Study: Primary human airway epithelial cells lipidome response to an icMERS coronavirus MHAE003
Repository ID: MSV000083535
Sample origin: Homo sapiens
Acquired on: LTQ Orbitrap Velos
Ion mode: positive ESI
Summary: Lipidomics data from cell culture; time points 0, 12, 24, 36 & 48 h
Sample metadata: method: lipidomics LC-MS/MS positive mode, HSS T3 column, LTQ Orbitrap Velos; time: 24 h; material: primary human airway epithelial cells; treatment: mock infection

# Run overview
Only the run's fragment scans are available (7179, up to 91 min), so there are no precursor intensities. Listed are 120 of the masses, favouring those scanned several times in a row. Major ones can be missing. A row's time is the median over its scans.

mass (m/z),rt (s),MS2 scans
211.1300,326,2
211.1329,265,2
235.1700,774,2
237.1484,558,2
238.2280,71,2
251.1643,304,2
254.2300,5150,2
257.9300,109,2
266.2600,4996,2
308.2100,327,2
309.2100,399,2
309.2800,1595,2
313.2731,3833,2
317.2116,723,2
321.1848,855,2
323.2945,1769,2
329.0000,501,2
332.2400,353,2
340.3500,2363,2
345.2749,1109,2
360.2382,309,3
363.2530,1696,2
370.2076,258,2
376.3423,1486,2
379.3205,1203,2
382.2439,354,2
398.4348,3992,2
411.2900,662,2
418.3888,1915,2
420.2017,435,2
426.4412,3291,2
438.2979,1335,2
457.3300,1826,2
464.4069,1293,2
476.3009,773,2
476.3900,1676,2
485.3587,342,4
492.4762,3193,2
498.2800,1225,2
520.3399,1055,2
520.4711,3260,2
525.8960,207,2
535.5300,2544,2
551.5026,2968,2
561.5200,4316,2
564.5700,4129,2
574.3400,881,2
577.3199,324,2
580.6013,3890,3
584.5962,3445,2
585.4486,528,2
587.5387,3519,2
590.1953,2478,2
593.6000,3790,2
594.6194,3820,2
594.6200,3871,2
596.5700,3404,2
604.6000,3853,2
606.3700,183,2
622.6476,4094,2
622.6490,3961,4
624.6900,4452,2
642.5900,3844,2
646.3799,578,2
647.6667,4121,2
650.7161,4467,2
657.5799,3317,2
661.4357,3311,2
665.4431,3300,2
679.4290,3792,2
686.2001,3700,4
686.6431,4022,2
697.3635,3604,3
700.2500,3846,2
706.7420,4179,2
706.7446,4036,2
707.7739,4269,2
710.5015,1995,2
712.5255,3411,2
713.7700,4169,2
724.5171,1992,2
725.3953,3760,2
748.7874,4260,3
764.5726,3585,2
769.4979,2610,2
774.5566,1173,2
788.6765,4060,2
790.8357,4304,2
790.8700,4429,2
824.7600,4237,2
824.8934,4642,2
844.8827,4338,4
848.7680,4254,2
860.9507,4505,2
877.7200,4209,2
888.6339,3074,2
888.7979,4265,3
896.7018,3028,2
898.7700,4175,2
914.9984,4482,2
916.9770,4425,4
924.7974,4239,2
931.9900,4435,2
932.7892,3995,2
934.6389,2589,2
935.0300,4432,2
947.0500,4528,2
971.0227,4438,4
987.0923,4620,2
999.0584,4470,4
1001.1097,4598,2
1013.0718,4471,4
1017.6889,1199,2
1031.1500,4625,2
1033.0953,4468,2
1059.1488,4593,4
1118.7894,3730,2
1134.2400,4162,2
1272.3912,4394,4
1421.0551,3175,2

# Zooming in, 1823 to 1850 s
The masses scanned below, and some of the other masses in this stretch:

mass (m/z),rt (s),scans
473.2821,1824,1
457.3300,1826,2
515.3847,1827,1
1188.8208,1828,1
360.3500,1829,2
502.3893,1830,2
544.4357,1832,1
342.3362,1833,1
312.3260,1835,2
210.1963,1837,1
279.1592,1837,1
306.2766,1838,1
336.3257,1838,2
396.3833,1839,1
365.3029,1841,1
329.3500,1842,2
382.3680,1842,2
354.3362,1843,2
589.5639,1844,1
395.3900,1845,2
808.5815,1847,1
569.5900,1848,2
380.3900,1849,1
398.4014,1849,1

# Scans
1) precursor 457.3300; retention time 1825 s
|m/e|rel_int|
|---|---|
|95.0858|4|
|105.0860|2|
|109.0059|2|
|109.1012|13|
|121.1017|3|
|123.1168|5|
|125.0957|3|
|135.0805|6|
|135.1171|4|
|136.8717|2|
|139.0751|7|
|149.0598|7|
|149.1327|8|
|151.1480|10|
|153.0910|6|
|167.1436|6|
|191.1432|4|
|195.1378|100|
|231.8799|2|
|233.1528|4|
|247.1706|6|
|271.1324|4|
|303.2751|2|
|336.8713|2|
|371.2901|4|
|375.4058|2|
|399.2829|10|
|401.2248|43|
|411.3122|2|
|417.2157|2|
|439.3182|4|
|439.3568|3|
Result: Tentative composition C29H45O4+. A better scan would help confirm this.
Assigned peaks: 95.0858: C7H11+ | 109.1012: C8H13+ | 123.1168: C9H15+ | 135.0805: C9H11O+ | 139.0751: C8H11O2+ | 149.0598: C9H9O2+ | 149.1327: C11H17+ | 151.1480: C11H19+ | 153.0910: C9H13O2+ | 167.1436: C11H19O+ | 195.1378: C12H19O2+ | 247.1706: C16H23O2+ | 439.3182: C29H43O3+

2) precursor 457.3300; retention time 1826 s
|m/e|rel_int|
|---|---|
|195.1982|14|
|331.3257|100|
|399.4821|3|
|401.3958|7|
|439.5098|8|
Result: Tentative composition C29H45O4+. A better scan would help confirm this. Some main peaks are unassigned, so the spectrum may be mixed.

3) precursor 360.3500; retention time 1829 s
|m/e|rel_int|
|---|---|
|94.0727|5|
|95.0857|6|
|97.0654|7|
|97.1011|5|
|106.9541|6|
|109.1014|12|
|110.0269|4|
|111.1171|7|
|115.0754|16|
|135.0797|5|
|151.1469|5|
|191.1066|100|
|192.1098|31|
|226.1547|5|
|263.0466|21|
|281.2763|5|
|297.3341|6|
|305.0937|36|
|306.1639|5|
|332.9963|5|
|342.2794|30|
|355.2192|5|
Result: Small ions: 111.1171 C8H15+, 109.1014 C8H13+, 97.1011 C7H13+, 97.0654 C6H9O+, 95.0857 C7H11+.

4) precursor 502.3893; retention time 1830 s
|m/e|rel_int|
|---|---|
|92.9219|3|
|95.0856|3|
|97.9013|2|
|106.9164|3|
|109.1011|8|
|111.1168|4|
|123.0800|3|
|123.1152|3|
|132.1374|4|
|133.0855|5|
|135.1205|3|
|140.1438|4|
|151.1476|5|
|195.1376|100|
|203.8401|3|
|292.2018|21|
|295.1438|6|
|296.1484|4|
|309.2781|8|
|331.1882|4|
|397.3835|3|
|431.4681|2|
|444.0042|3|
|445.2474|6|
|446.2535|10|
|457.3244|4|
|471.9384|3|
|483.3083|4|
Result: Candidate ion formulas, none certain: C31H52NO4+ 0.57. Under C31H52NO4+: assigned product ions: 331.1882 C20H27O4+, 309.2781 C20H37O2+, 195.1376 C12H19O2+, 151.1476 C11H19+, 109.1011 C8H13+.

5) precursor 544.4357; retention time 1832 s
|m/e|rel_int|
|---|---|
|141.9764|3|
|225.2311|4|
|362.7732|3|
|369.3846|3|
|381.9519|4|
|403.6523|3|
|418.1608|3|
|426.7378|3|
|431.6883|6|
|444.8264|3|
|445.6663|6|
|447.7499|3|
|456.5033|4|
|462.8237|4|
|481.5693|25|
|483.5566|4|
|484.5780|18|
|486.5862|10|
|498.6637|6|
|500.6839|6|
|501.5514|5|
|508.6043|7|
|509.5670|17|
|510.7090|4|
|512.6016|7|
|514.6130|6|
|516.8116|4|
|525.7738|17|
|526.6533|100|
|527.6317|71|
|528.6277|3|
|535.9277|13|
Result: Tentative composition C34H58NO4+. A better scan would help confirm this.

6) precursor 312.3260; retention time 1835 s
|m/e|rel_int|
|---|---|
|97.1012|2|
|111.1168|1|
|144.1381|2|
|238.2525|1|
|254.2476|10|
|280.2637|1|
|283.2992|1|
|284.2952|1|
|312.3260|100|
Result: Ion C20H42NO+, likely [M+H]+ of C20H41NO; structure open.
Assigned peaks: 97.1012: C7H13+ | 111.1168: C8H15+ | 144.1381: C8H18NO+ | 238.2525: C16H32N+ | 254.2476: C16H32NO+ | 283.2992: C19H39O+ | 284.2952: C18H38NO+ | 312.3260: C20H42NO+ precursor

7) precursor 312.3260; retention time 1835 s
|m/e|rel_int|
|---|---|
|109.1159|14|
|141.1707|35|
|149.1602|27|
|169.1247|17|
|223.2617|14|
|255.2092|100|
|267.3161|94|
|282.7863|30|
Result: Tentative composition C20H42NO+. Some main peaks are unassigned, so the spectrum may be mixed.

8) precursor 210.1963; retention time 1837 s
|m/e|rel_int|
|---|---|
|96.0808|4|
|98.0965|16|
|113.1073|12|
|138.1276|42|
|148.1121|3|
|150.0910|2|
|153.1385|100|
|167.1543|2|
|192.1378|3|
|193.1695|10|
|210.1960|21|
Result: Ion C12H24N3+, likely [M+H]+ of C12H23N3; structure open.
Assigned peaks: 98.0965: C6H12N+ | 113.1073: C6H13N2+ | 138.1276: C9H16N+ | 153.1385: C9H17N2+ | 193.1695: C12H21N2+ | 210.1960: C12H24N3+ precursor

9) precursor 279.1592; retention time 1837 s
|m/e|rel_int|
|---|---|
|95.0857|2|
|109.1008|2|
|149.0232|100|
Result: [M+H]+ of C16H22O4; a weak lead is Dibutyl phthalate, CCCCOC(=O)c1ccccc1C(=O)OCCCC or something close to it. Likely class: Benzene and substituted derivatives.
Assigned peaks: 149.0232: C8H5O3+

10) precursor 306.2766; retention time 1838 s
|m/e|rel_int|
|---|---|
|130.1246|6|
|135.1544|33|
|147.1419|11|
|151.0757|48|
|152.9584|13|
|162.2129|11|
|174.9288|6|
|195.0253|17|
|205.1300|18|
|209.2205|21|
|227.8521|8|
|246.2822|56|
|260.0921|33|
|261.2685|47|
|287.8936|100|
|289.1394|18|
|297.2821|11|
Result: Tentative composition C18H37NNaO+. This ion alone may not settle the call. Some main peaks are unassigned, so the spectrum may be mixed.

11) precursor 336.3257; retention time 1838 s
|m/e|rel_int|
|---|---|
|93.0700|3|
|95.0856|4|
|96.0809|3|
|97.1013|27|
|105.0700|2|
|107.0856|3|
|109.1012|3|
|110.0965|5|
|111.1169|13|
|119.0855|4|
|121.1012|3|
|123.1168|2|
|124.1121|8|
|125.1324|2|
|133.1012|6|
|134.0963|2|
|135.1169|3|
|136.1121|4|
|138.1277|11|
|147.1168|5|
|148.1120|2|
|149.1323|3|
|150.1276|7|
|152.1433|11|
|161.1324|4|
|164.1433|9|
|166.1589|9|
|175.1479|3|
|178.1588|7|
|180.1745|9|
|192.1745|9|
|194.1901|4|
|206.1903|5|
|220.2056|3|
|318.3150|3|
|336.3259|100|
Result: Ion C22H42NO+, likely [M+H]+ of C22H41NO; structure open.
Assigned peaks: 93.0700: C7H9+ | 95.0856: C7H11+ | 96.0809: C6H10N+ | 97.1013: C7H13+ | 105.0700: C8H9+ | 107.0856: C8H11+ | 109.1012: C8H13+ | 110.0965: C7H12N+ | 111.1169: C8H15+ | 119.0855: C9H11+ | 121.1012: C9H13+ | 123.1168: C9H15+ | 124.1121: C8H14N+ | 125.1324: C9H17+ | 133.1012: C10H13+ | 134.0963: C9H12N+ | 135.1169: C10H15+ | 136.1121: C9H14N+ | 138.1277: C9H16N+ | 147.1168: C11H15+ | 148.1120: C10H14N+ | 149.1323: C11H17+ | 150.1276: C10H16N+ | 152.1433: C10H18N+ | 161.1324: C12H17+ | 164.1433: C11H18N+ | 166.1589: C11H20N+ | 175.1479: C13H19+ | 178.1588: C12H20N+ | 180.1745: C12H22N+ | 192.1745: C13H22N+ | 194.1901: C13H24N+ | 206.1903: C14H24N+ | 220.2056: C15H26N+ | 318.3150: C22H40N+ | 336.3259: C22H42NO+ precursor

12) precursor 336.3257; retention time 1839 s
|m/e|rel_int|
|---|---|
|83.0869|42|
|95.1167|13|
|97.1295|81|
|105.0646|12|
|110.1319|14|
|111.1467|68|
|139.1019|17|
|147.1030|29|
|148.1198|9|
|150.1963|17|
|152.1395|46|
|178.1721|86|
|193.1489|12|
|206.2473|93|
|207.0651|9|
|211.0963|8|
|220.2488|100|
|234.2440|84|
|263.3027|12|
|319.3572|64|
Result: Ion formula C22H42NO+; adduct and structure open. A better scan would help confirm this. Some main peaks are unassigned, so the spectrum may be mixed.

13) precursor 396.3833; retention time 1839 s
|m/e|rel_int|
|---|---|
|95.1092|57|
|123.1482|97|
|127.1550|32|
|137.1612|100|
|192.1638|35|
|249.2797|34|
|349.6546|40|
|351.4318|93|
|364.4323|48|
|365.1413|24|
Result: Tentative composition C25H50NO2+. A better scan would help confirm this. Some main peaks are unassigned, so the spectrum may be mixed.

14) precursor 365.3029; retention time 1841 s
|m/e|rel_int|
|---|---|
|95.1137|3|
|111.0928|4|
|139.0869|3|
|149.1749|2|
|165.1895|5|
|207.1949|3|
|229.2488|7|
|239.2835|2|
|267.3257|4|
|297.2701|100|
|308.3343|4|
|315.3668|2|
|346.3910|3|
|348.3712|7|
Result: Tentative composition C23H41O3+. A better scan would help confirm this.

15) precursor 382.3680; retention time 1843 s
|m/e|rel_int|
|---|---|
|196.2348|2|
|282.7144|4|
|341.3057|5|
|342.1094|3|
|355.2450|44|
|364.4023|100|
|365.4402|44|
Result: Tentative composition C24H48NO2+. Some main peaks are unassigned, so the spectrum may be mixed.

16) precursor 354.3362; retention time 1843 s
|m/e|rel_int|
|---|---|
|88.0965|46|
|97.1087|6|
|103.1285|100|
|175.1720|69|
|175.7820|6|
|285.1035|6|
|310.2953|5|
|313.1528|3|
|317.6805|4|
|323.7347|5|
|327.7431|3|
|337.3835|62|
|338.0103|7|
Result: Tentative composition C22H44NO2+. Some main peaks are unassigned, so the spectrum may be mixed.

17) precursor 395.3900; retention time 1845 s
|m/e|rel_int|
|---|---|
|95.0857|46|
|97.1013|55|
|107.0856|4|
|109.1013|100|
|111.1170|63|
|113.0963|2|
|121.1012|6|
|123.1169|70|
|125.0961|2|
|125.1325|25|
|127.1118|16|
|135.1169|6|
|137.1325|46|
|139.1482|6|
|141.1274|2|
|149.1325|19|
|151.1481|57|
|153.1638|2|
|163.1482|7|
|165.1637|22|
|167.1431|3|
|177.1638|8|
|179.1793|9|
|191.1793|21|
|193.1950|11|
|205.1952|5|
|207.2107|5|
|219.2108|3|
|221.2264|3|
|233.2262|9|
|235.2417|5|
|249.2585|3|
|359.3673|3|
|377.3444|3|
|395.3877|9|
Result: Ion C26H51O2+, likely [M+H]+ of C26H50O2; structure open.
Assigned peaks: 95.0857: C7H11+ | 97.1013: C7H13+ | 109.1013: C8H13+ | 111.1170: C8H15+ | 121.1012: C9H13+ | 123.1169: C9H15+ | 125.1325: C9H17+ | 127.1118: C8H15O+ | 135.1169: C10H15+ | 137.1325: C10H17+ | 139.1482: C10H19+ | 149.1325: C11H17+ | 151.1481: C11H19+ | 163.1482: C12H19+ | 165.1637: C12H21+ | 177.1638: C13H21+ | 179.1793: C13H23+ | 191.1793: C14H23+ | 193.1950: C14H25+ | 205.1952: C15H25+ | 207.2107: C15H27+ | 235.2417: C17H31+ | 395.3877: C26H51O2+ precursor

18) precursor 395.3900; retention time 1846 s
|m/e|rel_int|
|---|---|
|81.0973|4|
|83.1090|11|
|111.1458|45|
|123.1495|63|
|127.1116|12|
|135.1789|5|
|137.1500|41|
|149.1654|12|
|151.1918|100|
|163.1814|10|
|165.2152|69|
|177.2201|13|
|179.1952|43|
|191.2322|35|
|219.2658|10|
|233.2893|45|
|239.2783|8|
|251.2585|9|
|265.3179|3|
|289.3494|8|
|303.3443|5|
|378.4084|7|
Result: Ion formula C26H51O2+; adduct and structure open. A better scan would help confirm this. Some main peaks are unassigned, so the spectrum may be mixed.

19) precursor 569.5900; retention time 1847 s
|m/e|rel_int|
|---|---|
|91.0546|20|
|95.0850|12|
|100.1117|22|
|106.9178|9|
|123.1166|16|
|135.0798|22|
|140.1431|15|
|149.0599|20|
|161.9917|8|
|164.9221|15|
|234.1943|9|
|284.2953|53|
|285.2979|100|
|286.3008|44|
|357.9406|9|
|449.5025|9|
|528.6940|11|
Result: The ion at 285.2979 would be the monomer if this is a proton-bound dimer. Small ions: 140.1431 C9H18N+, 123.1166 C9H15+, 100.1117 C6H14N+, 95.0850 C7H11+, 91.0546 C7H7+.

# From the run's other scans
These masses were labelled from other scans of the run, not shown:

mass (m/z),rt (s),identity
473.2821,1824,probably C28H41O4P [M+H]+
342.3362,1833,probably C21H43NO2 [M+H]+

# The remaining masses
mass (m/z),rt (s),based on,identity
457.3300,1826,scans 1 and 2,tentatively C29H45O4+
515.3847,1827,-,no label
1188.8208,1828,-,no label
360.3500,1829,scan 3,no label
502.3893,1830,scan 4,no label
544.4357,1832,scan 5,tentatively C34H58NO4+
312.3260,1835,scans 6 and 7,probably C20H41NO [M+H]+
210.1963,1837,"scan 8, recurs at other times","probably C12H23N3 [M+H]+ (perhaps background, or a peak's tail)"
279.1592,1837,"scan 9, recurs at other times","tentatively Dibutyl phthalate or an isomer, C16H22O4 [M+H]+, usually a lab contaminant (perhaps background, or a peak's tail)"
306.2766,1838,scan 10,tentatively C18H37NNaO+ (the spectrum may be mixed)
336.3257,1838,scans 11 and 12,probably C22H41NO [M+H]+
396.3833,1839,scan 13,tentatively C25H50NO2+ (the spectrum may be mixed)
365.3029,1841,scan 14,tentatively C23H41O3+
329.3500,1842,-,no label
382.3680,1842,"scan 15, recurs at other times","tentatively C24H48NO2+ (the spectrum may be mixed) (perhaps background, or a peak's tail)"
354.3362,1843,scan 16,tentatively C22H44NO2+ (the spectrum may be mixed)
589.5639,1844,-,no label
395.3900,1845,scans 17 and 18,probably C26H50O2 [M+H]+
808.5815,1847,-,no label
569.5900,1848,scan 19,no label
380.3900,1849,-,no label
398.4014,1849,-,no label